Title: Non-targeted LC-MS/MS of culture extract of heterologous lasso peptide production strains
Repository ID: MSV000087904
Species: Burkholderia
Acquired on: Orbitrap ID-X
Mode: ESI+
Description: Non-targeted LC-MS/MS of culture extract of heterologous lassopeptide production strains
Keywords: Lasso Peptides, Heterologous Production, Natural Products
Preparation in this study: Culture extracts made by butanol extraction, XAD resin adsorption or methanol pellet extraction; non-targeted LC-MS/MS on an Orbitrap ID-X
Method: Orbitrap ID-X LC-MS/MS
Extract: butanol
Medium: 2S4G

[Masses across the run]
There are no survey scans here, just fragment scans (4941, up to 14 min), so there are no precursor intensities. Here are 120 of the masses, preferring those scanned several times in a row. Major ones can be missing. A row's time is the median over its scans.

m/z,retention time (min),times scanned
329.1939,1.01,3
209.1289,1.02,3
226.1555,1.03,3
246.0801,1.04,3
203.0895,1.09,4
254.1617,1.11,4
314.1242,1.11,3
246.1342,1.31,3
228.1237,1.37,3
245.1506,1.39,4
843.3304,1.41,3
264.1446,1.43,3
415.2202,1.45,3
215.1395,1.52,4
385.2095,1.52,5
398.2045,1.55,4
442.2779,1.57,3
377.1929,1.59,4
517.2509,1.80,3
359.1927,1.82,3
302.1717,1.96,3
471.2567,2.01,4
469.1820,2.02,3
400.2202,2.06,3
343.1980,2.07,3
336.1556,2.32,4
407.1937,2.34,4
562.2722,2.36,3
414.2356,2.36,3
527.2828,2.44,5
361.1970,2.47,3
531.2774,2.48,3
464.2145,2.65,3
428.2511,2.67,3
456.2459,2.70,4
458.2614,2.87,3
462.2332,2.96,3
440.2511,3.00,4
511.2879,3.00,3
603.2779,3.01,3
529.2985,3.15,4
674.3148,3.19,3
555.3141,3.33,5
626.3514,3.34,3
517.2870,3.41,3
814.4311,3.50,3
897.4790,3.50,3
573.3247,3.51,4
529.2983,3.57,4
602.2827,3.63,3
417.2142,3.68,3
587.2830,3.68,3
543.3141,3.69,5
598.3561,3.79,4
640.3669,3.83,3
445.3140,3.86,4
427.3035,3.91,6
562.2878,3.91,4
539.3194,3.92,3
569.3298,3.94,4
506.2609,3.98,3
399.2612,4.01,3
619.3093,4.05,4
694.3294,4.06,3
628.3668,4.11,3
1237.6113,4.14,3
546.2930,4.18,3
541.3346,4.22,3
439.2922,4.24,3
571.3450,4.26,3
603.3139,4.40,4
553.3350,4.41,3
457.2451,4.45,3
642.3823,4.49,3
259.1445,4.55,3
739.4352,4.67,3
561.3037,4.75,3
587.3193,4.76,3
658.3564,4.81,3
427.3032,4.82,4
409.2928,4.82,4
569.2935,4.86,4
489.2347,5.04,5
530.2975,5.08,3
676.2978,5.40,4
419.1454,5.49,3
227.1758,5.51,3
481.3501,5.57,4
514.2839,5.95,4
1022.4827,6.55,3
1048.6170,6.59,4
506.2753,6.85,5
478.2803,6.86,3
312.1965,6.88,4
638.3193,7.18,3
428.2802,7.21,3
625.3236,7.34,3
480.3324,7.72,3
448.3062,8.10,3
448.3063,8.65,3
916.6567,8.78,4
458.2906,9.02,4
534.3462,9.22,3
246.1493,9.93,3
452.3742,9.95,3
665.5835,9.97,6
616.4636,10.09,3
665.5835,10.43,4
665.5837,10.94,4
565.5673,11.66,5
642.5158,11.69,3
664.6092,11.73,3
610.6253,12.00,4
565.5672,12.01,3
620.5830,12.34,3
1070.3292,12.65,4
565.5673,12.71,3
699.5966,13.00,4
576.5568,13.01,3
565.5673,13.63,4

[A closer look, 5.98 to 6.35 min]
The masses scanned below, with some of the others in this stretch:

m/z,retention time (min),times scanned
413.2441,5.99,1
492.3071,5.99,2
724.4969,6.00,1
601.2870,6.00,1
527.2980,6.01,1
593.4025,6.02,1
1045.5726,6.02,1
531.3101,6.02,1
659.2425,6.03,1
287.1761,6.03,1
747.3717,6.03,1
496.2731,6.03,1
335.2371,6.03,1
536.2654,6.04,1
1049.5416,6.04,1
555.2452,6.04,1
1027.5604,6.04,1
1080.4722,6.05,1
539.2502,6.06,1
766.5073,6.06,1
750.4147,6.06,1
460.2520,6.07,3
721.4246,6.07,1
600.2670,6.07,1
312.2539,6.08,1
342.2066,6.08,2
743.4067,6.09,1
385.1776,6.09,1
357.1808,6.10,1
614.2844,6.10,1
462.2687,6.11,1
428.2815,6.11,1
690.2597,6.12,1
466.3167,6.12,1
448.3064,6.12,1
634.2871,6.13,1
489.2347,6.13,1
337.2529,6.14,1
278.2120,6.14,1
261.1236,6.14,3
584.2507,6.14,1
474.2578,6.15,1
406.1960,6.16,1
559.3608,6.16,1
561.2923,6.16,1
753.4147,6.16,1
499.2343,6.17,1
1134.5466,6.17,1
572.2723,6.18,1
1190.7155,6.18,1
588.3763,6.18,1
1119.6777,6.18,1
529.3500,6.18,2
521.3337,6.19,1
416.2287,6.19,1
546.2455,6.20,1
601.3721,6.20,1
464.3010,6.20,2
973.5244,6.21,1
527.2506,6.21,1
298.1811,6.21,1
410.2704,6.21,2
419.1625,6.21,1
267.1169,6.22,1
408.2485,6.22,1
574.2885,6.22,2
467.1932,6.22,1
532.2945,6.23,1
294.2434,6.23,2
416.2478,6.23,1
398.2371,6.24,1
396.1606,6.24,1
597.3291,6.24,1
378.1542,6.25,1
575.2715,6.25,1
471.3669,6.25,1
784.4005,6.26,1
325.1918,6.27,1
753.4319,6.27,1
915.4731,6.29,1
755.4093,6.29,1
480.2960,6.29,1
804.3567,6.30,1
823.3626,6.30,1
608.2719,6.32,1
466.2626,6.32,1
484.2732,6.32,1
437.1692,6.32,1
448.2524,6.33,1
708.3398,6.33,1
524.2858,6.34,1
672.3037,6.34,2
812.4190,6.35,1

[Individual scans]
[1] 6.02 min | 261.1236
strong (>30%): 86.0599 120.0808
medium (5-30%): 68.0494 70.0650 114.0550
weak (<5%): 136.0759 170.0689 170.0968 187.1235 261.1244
Level 3: C14H16N2O3 | [M+H]+ | cyclo(Phe-4-Hyp) or isomer | c1ccc(CC2NC(=O)C3CC(O)CN3C2=O)cc1 The spectrum does not separate it from cyclo(-L-Phe-D-6-Hyp) (O=C1C(Cc2ccccc2)NC(=O)C2(O)CCCN12).
Assigned peaks: 261.1244 = C14H17N2O3+ precursor | 187.1235 = C12H15N2+ (loss of C2H2O3) | 120.0808 = C8H10N+ | 114.0550 = C5H8NO2+ | 86.0599 = C4H8NO+ | 70.0650 = C4H8N+ | 68.0494 = C4H6N+

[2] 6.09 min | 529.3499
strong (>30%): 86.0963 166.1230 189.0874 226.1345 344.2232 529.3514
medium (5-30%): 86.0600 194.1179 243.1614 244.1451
Likely formula C28H44N6O4 ([M+H]+, ion C28H45N6O4+). (p = 0.74).
Assigned peaks: 529.3514 = C28H45N6O4+ precursor | 344.2232 = C21H30NO3+ | 244.1451 = C14H18N3O+ | 243.1614 = C14H19N4+ | 226.1345 = C14H16N3+ | 194.1179 = C11H16NO2+ | 189.0874 = C7H13N2O4+ | 166.1230 = C10H16NO+ | 86.0963 = C5H12N+ | 86.0600 = C4H8NO+

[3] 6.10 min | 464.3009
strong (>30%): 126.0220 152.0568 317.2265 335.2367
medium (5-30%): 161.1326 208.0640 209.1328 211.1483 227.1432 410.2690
Tentative composition C26H42NO6+. A better scan would help confirm this. (p = 0.72).
Assigned peaks: 410.2690 = C26H36NO3+ (loss of 3 H2O) | 335.2367 = C24H31O+ | 317.2265 = C24H29+ | 227.1432 = C16H19O+ | 211.1483 = C16H19+ | 209.1328 = C16H17+ | 161.1326 = C12H17+
Structure candidates for C26H41NO6 [M+H]+, most likely first: 7-oxo-glycodeoxycholate, CC(CCC(=O)NCC(=O)O)C1CCC2C3C(=O)CC4CC(O)CCC4(C)C3CC(O)C12C 0.34 | something else 0.66

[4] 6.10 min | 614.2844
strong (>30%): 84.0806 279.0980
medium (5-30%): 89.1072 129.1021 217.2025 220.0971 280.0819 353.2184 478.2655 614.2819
Candidate ion formulas, none certain: C33H41N3NaO7+, score 0.67. If right, neutral C33H41N3O7, [M+Na]+. If C33H41N3NaO7+: peaks explained: 280.0819 C13H14NO6+, 279.0980 C13H15N2O5+, 220.0971 C12H14NO3+, 129.1021 C6H13N2O+, 89.1072 C4H13N2+, 84.0806 C5H10N+.

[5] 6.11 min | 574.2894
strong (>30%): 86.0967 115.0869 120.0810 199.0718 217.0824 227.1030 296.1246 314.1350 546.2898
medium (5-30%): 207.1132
Likely formula C28H39N5O8 ([M+H]+, ion C28H40N5O8+). (p = 0.97). Class: Carboxylic acids and derivatives.
Assigned peaks: 314.1350 = C13H20N3O6+ | 296.1246 = C13H18N3O5+ | 227.1030 = C10H15N2O4+ | 217.0824 = C8H13N2O5+ | 207.1132 = C11H15N2O2+ | 199.0718 = C8H11N2O4+ | 120.0810 = C8H10N+ | 115.0869 = C5H11N2O+ | 86.0967 = C5H12N+
Structure candidates for C28H39N5O8 [M+H]+, most likely first: CCC(C)C1NC(=O)C(Cc2ccccc2)NC(=O)C(CO)NC(=O)C(CCC(=O)O)NC(=O)C2CCCN2C1=O (in silico) 0.09 | CC(C)CC1NC(=O)C(Cc2ccccc2)NC(=O)C(CO)NC(=O)C(CCC(=O)O)NC(=O)C2CCCN2C1=O (in silico) 0.03 | something else 0.88

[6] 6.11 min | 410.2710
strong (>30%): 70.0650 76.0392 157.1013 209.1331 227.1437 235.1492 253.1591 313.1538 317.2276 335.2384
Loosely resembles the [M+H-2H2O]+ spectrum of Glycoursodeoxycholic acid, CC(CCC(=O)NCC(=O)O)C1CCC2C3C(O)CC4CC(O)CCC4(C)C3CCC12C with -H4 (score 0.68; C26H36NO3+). Candidate ion formulas, none certain: C26H36NO3+, score 0.35. Mass differences fit C2H5NO2 to 335.2384. Low-mass fragments fit 157.1013 C12H13+, 76.0392 C2H6NO2+, 70.0650 C4H8N+. Often a marker: 70.0650 (proline immonium); isomers are possible.

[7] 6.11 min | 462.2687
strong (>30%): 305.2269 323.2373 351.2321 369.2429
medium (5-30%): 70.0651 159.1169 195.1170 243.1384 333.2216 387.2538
Tentative composition C26H40NO4S+. Possibly formed in the source. (p = 0.83).
Assigned peaks: 387.2538 = C24H35O4+ (loss of C2H5NS) | 369.2429 = C24H33O3+ (loss of C2H7NOS) | 351.2321 = C24H31O2+ | 333.2216 = C24H29O+ | 323.2373 = C23H31O+ | 305.2269 = C23H29+ | 243.1384 = C16H19O2+ | 195.1170 = C15H15+ | 159.1169 = C12H15+ | 70.0651 = C4H8N+

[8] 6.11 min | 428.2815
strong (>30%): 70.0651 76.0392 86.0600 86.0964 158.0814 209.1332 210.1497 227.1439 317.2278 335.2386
Tentative composition C26H38NO4+. A better scan would help confirm this. (p = 0.73).
Assigned peaks: 227.1439 = C16H19O+ | 210.1497 = C12H20NO2+ | 209.1332 = C16H17+ | 158.0814 = C7H12NO3+ | 86.0964 = C5H12N+ | 86.0600 = C4H8NO+ | 76.0392 = C2H6NO2+ | 70.0651 = C4H8N+
Structure candidates for C26H41NO6 [M+H-2H2O]+, most likely first: 7-oxo-glycodeoxycholate, CC(CCC(=O)NCC(=O)O)C1CCC2C3C(=O)CC4CC(O)CCC4(C)C3CC(O)C12C 0.28 | something else 0.72

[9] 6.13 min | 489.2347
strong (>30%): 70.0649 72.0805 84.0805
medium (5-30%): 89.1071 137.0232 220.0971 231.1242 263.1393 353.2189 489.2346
[M+H]+ of C24H32N4O7, probably Cepaciachelin, NCCCCNC(=O)C(CCCCNC(=O)c1cccc(O)c1O)NC(=O)c1cccc(O)c1O. (p = 0.72). Class: Benzene and substituted derivatives.
Assigned peaks: 489.2346 = C24H33N4O7+ precursor | 353.2189 = C17H29N4O4+ | 263.1393 = C14H19N2O3+ | 231.1242 = C12H15N4O+ | 220.0971 = C12H14NO3+ | 137.0232 = C7H5O3+ from *C(=O)c1cccc(O)c1O | 89.1071 = C4H13N2+ from *NCCCCN | 84.0805 = C5H10N+ | 72.0805 = C4H10N+ from *CCCCN | 70.0649 = C4H8N+
Structure candidates for C24H32N4O7 [M+H]+, most likely first: Cepaciachelin, NCCCCNC(=O)C(CCCCNC(=O)c1cccc(O)c1O)NC(=O)c1cccc(O)c1O 0.72 | something else 0.28

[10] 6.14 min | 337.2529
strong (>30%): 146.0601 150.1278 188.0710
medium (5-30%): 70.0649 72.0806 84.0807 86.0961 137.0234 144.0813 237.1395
Low-mass fragments fit 86.0961 C5H12N+, 84.0807 C5H10N+, 72.0806 C4H10N+, 70.0649 C4H8N+.

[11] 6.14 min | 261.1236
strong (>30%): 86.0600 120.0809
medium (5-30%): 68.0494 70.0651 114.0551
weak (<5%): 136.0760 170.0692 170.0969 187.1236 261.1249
[M+H]+ of C14H16N2O3. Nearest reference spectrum cyclo(Phe-4-Hyp), O=C1NC(Cc2ccccc2)C(=O)N2CC(O)CC12; the fit is partial, so an isomer is as likely. Ambiguous: cyclo(-L-Phe-D-6-Hyp) (O=C1C(Cc2ccccc2)NC(=O)C2(O)CCCN12) fits too.
Assigned peaks: 261.1249 = C14H17N2O3+ precursor | 187.1236 = C12H15N2+ (loss of C2H2O3) | 120.0809 = C8H10N+ | 114.0551 = C5H8NO2+ | 86.0600 = C4H8NO+ | 70.0651 = C4H8N+ | 68.0494 = C4H6N+

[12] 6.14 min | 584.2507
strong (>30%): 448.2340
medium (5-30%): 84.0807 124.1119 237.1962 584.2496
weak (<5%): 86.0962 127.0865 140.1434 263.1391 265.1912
Low-mass fragments fit 124.1119 C8H14N+, 84.0807 C5H10N+.

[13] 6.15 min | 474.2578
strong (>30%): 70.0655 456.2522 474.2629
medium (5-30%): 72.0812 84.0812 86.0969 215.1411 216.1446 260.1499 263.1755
Low-mass fragments fit 86.0969 C5H12N+, 84.0812 C5H10N+, 72.0812 C4H10N+, 70.0655 C4H8N+. Often a marker: 70.0655 (proline immonium); isomers are possible.

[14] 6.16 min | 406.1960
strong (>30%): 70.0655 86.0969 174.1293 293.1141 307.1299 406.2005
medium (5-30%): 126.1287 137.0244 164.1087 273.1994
Low-mass fragments fit 86.0969 C5H12N+, 70.0655 C4H8N+. Often a marker: 86.0969 (leucine or isoleucine immonium), 70.0655 (proline immonium); isomers are possible.

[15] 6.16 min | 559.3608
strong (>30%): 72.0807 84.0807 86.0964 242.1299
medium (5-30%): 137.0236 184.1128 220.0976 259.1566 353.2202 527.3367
Low-mass fragments fit 86.0964 C5H12N+, 84.0807 C5H10N+, 72.0807 C4H10N+. Often a marker: 86.0964 (leucine or isoleucine immonium), 84.0807 (lysine or pipecolate immonium); isomers are possible.

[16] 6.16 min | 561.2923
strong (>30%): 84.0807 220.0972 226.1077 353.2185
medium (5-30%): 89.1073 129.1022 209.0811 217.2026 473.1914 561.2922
Candidate ion formulas, none certain: C28H41N4O8+, score 0.28. Low-mass fragments fit 129.1022 C6H13N2O+, 89.1073 C4H13N2+, 84.0807 C5H10N+. Often a marker: 84.0807 (lysine or pipecolate immonium); isomers are possible.

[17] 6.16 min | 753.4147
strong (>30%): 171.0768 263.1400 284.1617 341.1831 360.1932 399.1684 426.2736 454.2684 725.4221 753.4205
Candidate ion formulas, none certain: C34H57N8O11+, score 0.11. Low-mass fragments fit 171.0768 C7H11N2O3+.

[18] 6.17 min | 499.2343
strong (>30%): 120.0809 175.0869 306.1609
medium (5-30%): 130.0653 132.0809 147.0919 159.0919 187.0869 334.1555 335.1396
[M+H]+ of C29H30N4O4; a weak lead is NC(Cc1ccccc1)C(=O)NC(Cc1c[nH]c2ccccc12)C(=O)NC(Cc1ccccc1)C(=O)O or something close to it. (p = 0.60).
Assigned peaks: 335.1396 = C20H19N2O3+ | 334.1555 = C20H20N3O2+ | 306.1609 = C19H20N3O+ | 187.0869 = C11H11N2O+ | 175.0869 = C10H11N2O+ | 159.0919 = C10H11N2+ | 147.0919 = C9H11N2+ | 132.0809 = C9H10N+ | 130.0653 = C9H8N+ | 120.0809 = C8H10N+

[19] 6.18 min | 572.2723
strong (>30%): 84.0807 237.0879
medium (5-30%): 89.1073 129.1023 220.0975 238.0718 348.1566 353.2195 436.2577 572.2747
Candidate ion formulas, none certain: C28H38N5O8+, score 0.11. Low-mass fragments fit 129.1023 C6H13N2O+, 89.1073 C4H13N2+, 84.0807 C5H10N+. Often a marker: 84.0807 (lysine or pipecolate immonium); isomers are possible.

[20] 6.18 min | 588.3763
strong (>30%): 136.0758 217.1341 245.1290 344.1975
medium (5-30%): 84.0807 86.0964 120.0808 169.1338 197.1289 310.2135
[M+H]+ of C31H49N5O6; a weak lead is CCC(C)C(NC(=O)C1CCCN1C(=O)C(N)Cc1ccccc1)C(=O)NC(CC(C)C)C(=O)NC(C(=O)O)C(C)C or something close to it. (p = 0.51). Class: Polypeptides.
Assigned peaks: 344.1975 = C19H26N3O3+ | 310.2135 = C16H28N3O3+ | 245.1290 = C14H17N2O2+ | 217.1341 = C13H17N2O+ | 197.1289 = C10H17N2O2+ | 169.1338 = C9H17N2O+ | 136.0758 = C8H10NO+ | 120.0808 = C8H10N+ | 86.0964 = C5H12N+ | 84.0807 = C5H10N+

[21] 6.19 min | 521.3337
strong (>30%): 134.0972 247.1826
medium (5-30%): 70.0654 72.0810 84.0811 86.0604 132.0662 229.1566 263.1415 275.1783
Low-mass fragments fit 86.0604 C4H8NO+, 84.0811 C5H10N+, 72.0810 C4H10N+, 70.0654 C4H8N+. Often a marker: 70.0654 (proline immonium); isomers are possible.

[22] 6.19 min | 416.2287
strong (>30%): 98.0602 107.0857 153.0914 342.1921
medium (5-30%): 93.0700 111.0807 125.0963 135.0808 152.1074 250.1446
Tentative composition C20H34NO8+. This spectrum alone may not be enough to confirm it. (p = 0.53).
Assigned peaks: 342.1921 = C17H28NO6+ (loss of C3H6O2) | 250.1446 = C14H20NO3+ | 153.0914 = C9H13O2+ | 152.1074 = C9H14NO+ | 135.0808 = C9H11O+ | 125.0963 = C8H13O+ | 111.0807 = C7H11O+ | 107.0857 = C8H11+ | 93.0700 = C7H9+

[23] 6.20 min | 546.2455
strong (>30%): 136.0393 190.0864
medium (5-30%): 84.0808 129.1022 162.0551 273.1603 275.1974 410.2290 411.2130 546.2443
Likely formula C27H35N3O9 ([M+H]+, ion C27H36N3O9+). (p = 0.80).
Assigned peaks: 546.2443 = C27H36N3O9+ precursor | 411.2130 = C20H31N2O7+ | 410.2290 = C20H32N3O6+ | 275.1974 = C13H27N2O4+ | 273.1603 = C16H21N2O2+ | 190.0864 = C11H12NO2+ | 162.0551 = C9H8NO2+ | 136.0393 = C7H6NO2+ | 129.1022 = C6H13N2O+ | 84.0808 = C5H10N+

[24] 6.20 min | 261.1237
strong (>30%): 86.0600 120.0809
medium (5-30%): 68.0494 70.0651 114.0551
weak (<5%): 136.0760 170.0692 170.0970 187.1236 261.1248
[M+H]+ of C14H16N2O3. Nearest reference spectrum cyclo(Phe-4-Hyp), O=C1NC(Cc2ccccc2)C(=O)N2CC(O)CC12; the fit is partial, so an isomer is as likely. (Organic acids and derivatives / Carboxylic acids and derivatives).
Assigned peaks: 261.1248 = C14H17N2O3+ precursor | 187.1236 = C12H15N2+ (loss of C2H2O3) | 120.0809 = C8H10N+ | 114.0551 = C5H8NO2+ | 86.0600 = C4H8NO+ | 70.0651 = C4H8N+ | 68.0494 = C4H6N+

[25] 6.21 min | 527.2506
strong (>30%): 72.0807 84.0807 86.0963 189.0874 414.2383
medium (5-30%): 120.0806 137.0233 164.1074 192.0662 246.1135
Candidate ion formulas, none certain: C27H35N4O7+, score 0.36. Low-mass fragments fit 164.1074 C10H14NO+, 120.0806 C8H10N+, 86.0963 C5H12N+, 84.0807 C5H10N+, 72.0807 C4H10N+. Often a marker: 120.0806 (phenylalanine immonium), 86.0963 (leucine or isoleucine immonium), 84.0807 (lysine or pipecolate immonium); isomers are possible.

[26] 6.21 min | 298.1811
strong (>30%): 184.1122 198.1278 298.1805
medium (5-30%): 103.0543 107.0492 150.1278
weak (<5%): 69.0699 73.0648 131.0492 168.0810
Likely formula C19H24NO2 ([M]+, ion C19H24NO2+). (p = 0.74).
Assigned peaks: 298.1805 = C19H24NO2+ precursor | 198.1278 = C14H16N+ | 184.1122 = C13H14N+ | 150.1278 = C10H16N+ | 107.0492 = C7H7O+ | 103.0543 = C8H7+ | 69.0699 = C5H9+

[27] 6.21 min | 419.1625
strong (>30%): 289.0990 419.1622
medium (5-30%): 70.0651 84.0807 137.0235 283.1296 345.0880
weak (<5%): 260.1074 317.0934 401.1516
Mass differences fit H2O to 401.1516. Low-mass fragments fit 84.0807 C5H10N+, 70.0651 C4H8N+. Often a marker: 84.0807 (lysine or pipecolate immonium); isomers are possible.

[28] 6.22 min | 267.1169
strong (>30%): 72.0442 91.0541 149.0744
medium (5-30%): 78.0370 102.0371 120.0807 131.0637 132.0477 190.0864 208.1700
Tentatively 3-[(2-phenylacetyl)amino]-N-(2-sulfanylethyl)propanamide, O=C(CCNC(=O)Cc1ccccc1)NCCS (C13H18N2O2S, [M+H]+). (p = 0.63).
Assigned peaks: 190.0864 = C11H12NO2+ (loss of C2H7NS) | 149.0744 = C5H13N2OS+ | 132.0477 = C5H10NOS+ | 131.0637 = C5H11N2S+ | 120.0807 = C8H10N+ | 102.0371 = C4H8NS+ | 91.0541 = C7H7+ | 78.0370 = C2H8NS+ | 72.0442 = C3H6NO+
Structure candidates for C13H18N2O2S [M+H]+, most likely first: 3-[(2-phenylacetyl)amino]-N-(2-sulfanylethyl)propanamide, O=C(CCNC(=O)Cc1ccccc1)NCCS 0.63 | something else 0.37

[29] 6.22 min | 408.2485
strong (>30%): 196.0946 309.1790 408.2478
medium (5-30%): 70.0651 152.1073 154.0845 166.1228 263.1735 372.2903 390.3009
Low-mass fragments fit 166.1228 C10H16NO+, 152.1073 C9H14NO+, 70.0651 C4H8N+.

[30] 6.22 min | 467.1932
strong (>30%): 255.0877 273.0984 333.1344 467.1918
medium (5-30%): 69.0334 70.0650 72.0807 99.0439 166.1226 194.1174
[M+H]+ of C24H26N4O6; a weak lead is Cc1cc2nc3c(=O)n(Cc4ccccc4)c(=O)nc-3n(CC(O)C(O)C(O)CO)c2cc1C or something close to it. (p = 0.51). Class: Pteridines and derivatives.
Assigned peaks: 467.1918 = C24H27N4O6+ precursor | 273.0984 = C13H13N4O3+ | 255.0877 = C13H11N4O2+ | 194.1174 = C11H16NO2+ | 166.1226 = C10H16NO+ | 99.0439 = C5H7O2+ | 72.0807 = C4H10N+ | 70.0650 = C4H8N+ | 69.0334 = C4H5O+
Structure candidates for C24H26N4O6 [M+H]+, most likely first: Cc1cc2nc3c(=O)n(Cc4ccccc4)c(=O)nc-3n(CC(O)C(O)C(O)CO)c2cc1C 0.41 | something else 0.59

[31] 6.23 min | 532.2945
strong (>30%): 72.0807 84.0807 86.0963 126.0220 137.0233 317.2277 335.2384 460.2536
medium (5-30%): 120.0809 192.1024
Likely formula C26H45NO8S ([M+H]+, ion C26H46NO8S+). (p = 0.95). Class: Steroids and steroid derivatives.
Assigned peaks: 460.2536 = C26H38NO4S+ | 335.2384 = C24H31O+ | 317.2277 = C24H29+ | 192.1024 = C11H14NO2+ | 137.0233 = C7H5O3+ | 126.0220 = C2H8NO3S+ | 120.0809 = C8H10N+ | 86.0963 = C5H12N+ | 84.0807 = C5H10N+ | 72.0807 = C4H10N+

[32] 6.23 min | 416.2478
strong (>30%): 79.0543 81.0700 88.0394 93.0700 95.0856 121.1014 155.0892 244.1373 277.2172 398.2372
Likely formula C21H37NO5S ([M+H]+, ion C21H38NO5S+). (p = 0.80).
Assigned peaks: 398.2372 = C21H36NO4S+ (loss of H2O) | 277.2172 = C18H29O2+ | 244.1373 = C12H22NO2S+ | 155.0892 = C9H15S+ | 121.1014 = C9H13+ | 95.0856 = C7H11+ | 93.0700 = C7H9+ | 88.0394 = C3H6NO2+ | 81.0700 = C6H9+ | 79.0543 = C6H7+
Structure candidates for C21H37NO5S [M+H]+, most likely first: CCCCCC(O)C(C=C=CCCCCCCCC(=O)O)SCC(N)C(=O)O (in silico) 0.10 | something else 0.90

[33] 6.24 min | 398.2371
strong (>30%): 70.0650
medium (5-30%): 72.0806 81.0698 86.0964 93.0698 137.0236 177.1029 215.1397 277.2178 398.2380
Tentative composition C21H36NO4S+. Another ion of the same compound would help confirm this. (p = 0.78).
Assigned peaks: 398.2380 = C21H36NO4S+ precursor | 137.0236 = C7H5O3+ | 93.0698 = C7H9+ | 86.0964 = C5H12N+ | 81.0698 = C6H9+ | 72.0806 = C4H10N+ | 70.0650 = C4H8N+

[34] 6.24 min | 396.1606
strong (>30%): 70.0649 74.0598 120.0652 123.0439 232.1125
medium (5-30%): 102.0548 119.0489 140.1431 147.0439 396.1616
Candidate ion formulas, none certain: C26H22NO3+, score 0.45. Low-mass fragments fit 140.1431 C9H18N+, 123.0439 C7H7O2+, 120.0652 C4H10NO3+, 102.0548 C4H8NO2+, 74.0598 C3H8NO+, 70.0649 C4H8N+. Often a marker: 70.0649 (proline immonium); isomers are possible.

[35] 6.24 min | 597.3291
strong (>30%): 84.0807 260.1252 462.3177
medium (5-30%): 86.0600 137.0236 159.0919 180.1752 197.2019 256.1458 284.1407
Low-mass fragments fit 159.0919 C10H11N2+, 86.0600 C4H8NO+, 84.0807 C5H10N+. Often a marker: 159.0919 (tryptophan immonium), 84.0807 (lysine or pipecolate immonium); isomers are possible.

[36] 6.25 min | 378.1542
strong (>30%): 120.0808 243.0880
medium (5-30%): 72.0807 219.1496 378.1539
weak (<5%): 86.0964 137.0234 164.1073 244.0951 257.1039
Low-mass fragments fit 120.0808 C8H10N+, 72.0807 C4H10N+. Often a marker: 120.0808 (phenylalanine immonium); isomers are possible.

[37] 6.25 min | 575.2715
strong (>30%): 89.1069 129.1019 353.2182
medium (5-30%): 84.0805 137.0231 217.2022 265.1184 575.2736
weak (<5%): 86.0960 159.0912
Candidate ion formulas, none certain: C28H39N4O9+, score 0.12. Low-mass fragments fit 89.1069 C4H13N2+, 84.0805 C5H10N+. Often a marker: 84.0805 (lysine or pipecolate immonium); isomers are possible.

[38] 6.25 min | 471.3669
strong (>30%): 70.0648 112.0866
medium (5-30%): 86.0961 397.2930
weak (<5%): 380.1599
Low-mass fragments fit 112.0866 C5H10N3+, 86.0961 C5H12N+, 70.0648 C4H8N+. Often a marker: 70.0648 (proline immonium); isomers are possible.

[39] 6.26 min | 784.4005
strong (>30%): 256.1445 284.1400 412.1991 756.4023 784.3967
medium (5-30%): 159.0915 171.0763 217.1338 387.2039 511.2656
Low-mass fragments fit 171.0763 C7H11N2O3+, 159.0915 C10H11N2+. Often a marker: 159.0915 (tryptophan immonium); isomers are possible.

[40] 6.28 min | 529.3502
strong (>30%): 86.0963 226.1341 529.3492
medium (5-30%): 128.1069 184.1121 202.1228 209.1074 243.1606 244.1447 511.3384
Likely formula C28H44N6O4 ([M+H]+, ion C28H45N6O4+). (p = 0.76).
Assigned peaks: 529.3492 = C28H45N6O4+ precursor | 511.3384 = C28H43N6O3+ (loss of H2O) | 244.1447 = C14H18N3O+ | 243.1606 = C14H19N4+ | 226.1341 = C14H16N3+ | 209.1074 = C14H13N2+ | 202.1228 = C13H16NO+ | 184.1121 = C13H14N+ | 128.1069 = C7H14NO+ | 86.0963 = C5H12N+

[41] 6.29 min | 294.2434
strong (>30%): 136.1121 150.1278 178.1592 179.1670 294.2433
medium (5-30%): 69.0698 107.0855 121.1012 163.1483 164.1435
Likely formula C18H31NO2 ([M+H]+, ion C18H32NO2+). (p = 0.91). Class: Carboxylic acids and derivatives.
Assigned peaks: 294.2433 = C18H32NO2+ precursor | 178.1592 = C12H20N+ | 164.1435 = C11H18N+ | 163.1483 = C12H19+ | 150.1278 = C10H16N+ | 136.1121 = C9H14N+ | 121.1012 = C9H13+ | 107.0855 = C8H11+ | 69.0698 = C5H9+

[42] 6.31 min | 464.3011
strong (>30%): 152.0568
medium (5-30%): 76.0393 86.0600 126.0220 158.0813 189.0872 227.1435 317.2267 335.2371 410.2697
Composition C26H42NO6+; not identified further. Another ion of the same compound would help confirm this.

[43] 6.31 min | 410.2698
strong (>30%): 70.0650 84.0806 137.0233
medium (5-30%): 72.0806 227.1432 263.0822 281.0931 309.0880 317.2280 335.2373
Candidate ion formulas, none certain: C26H36NO3+, score 0.50. Mass differences fit C2H5NO2 to 335.2373. Low-mass fragments fit 84.0806 C5H10N+, 72.0806 C4H10N+, 70.0650 C4H8N+. Often a marker: 84.0806 (lysine or pipecolate immonium), 70.0650 (proline immonium); isomers are possible.

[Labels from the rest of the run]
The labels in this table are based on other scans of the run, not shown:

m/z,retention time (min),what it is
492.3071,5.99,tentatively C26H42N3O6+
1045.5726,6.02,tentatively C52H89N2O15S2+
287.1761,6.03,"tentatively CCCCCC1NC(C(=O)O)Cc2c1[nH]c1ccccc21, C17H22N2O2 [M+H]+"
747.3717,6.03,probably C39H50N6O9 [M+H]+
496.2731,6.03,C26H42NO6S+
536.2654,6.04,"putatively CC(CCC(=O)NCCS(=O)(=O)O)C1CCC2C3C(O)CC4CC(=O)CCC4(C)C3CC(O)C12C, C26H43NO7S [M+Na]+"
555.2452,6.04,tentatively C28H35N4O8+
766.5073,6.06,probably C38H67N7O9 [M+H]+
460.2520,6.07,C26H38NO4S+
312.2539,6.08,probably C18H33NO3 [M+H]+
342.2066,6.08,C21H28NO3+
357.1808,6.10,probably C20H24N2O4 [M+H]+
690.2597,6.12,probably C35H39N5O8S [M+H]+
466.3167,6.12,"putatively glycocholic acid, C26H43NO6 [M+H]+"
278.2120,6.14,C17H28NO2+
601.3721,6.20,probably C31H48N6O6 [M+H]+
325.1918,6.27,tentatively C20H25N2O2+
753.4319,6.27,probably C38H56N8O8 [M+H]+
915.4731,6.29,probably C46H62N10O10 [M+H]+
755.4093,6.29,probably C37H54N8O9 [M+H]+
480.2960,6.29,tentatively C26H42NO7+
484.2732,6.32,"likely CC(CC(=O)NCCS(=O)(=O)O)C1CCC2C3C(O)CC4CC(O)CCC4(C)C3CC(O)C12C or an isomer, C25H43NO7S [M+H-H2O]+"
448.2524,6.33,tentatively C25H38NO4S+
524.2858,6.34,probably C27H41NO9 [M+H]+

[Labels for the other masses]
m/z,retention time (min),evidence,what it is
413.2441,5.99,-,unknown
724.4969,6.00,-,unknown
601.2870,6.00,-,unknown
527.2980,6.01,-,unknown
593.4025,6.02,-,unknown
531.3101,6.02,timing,probably [M+NH4]+ of the molecule that gives 536.2654 (C26H43NO7S)
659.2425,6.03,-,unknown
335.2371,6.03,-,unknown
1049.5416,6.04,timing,probably [2M+Na]+ of the molecule that gives 536.2654 (C26H43NO7S)
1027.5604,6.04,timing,probably [2M+H]+ of the molecule that gives 536.2654 (C26H43NO7S)
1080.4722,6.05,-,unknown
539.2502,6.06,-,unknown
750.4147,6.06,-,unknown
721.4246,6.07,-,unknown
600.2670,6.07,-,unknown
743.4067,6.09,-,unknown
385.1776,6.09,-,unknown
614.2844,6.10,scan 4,unknown
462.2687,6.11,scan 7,tentatively C26H40NO4S+
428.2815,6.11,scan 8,tentatively C26H38NO4+
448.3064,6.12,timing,probably [M+H-H2O]+ of the molecule that gives 466.3167 (putatively glycocholic acid)
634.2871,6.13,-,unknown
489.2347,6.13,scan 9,"likely Cepaciachelin, C24H32N4O7 [M+H]+"
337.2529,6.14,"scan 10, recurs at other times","unknown (perhaps background, or a peak's tail)"
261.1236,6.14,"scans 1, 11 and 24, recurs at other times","tentatively cyclo(Phe-4-Hyp) or an isomer, C14H16N2O3 [M+H]+ (perhaps background, or a peak's tail)"
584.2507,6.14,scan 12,unknown
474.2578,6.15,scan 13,unknown
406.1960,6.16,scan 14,unknown
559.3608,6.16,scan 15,unknown
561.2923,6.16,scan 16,unknown
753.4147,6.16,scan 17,unknown
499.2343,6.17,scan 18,"tentatively NC(Cc1ccccc1)C(=O)NC(Cc1c[nH]c2ccccc12)C(=O)NC(Cc1ccccc1)C(=O)O or an isomer, C29H30N4O4 [M+H]+"
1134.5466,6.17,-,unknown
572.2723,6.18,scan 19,unknown
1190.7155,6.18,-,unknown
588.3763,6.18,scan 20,"tentatively CCC(C)C(NC(=O)C1CCCN1C(=O)C(N)Cc1ccccc1)C(=O)NC(CC(C)C)C(=O)NC(C(=O)O)C(C)C or an isomer, C31H49N5O6 [M+H]+"
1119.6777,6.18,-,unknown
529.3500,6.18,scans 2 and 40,probably C28H44N6O4 [M+H]+
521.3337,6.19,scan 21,unknown
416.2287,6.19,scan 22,tentatively C20H34NO8+
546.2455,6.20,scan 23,probably C27H35N3O9 [M+H]+
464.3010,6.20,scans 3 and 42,tentatively C26H42NO6+
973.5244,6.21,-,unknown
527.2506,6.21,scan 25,unknown
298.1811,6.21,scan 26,probably C19H24NO2 [M]+
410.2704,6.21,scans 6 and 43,unknown
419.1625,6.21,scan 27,unknown
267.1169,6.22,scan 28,"tentatively 3-[(2-phenylacetyl)amino]-N-(2-sulfanylethyl)propanamide, C13H18N2O2S [M+H]+"
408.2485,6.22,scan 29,unknown
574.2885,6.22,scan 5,probably C28H39N5O8 [M+H]+
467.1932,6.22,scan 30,"tentatively Cc1cc2nc3c(=O)n(Cc4ccccc4)c(=O)nc-3n(CC(O)C(O)C(O)CO)c2cc1C or an isomer, C24H26N4O6 [M+H]+"
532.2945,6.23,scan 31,probably C26H45NO8S [M+H]+
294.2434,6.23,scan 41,probably C18H31NO2 [M+H]+
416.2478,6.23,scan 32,probably C21H37NO5S [M+H]+
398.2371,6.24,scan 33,tentatively C21H36NO4S+
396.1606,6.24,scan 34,unknown
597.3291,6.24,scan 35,unknown
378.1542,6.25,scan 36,unknown
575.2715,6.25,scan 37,unknown
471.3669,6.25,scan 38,unknown
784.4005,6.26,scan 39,unknown
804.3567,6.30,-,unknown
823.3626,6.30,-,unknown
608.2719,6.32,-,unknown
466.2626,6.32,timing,probably [M+H-2H2O]+ of the molecule that gives 484.2732 (C25H43NO7S)
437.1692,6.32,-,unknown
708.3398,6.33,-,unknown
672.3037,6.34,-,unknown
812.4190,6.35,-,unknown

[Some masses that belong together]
- At 6.04 min, 4 masses probably come from one molecule, putatively CC(CCC(=O)NCCS(=O)(=O)O)C1CCC2C3C(O)CC4CC(=O)CCC4(C)C3CC(O)C12C (C26H43NO7S): 536.2654 [M+Na]+, 531.3101 [M+NH4]+, 1027.5604 [2M+H]+ and 1049.5416 [2M+Na]+.
- At 6.12 min, 2 masses probably come from one molecule, putatively glycocholic acid (C26H43NO6): 466.3167 [M+H]+ and 448.3064 [M+H-H2O]+.
- At 6.32 min, 2 masses probably come from one molecule, likely CC(CC(=O)NCCS(=O)(=O)O)C1CCC2C3C(O)CC4CC(O)CCC4(C)C3CC(O)C12C or an isomer (C25H43NO7S): 484.2732 [M+H-H2O]+ and 466.2626 [M+H-2H2O]+.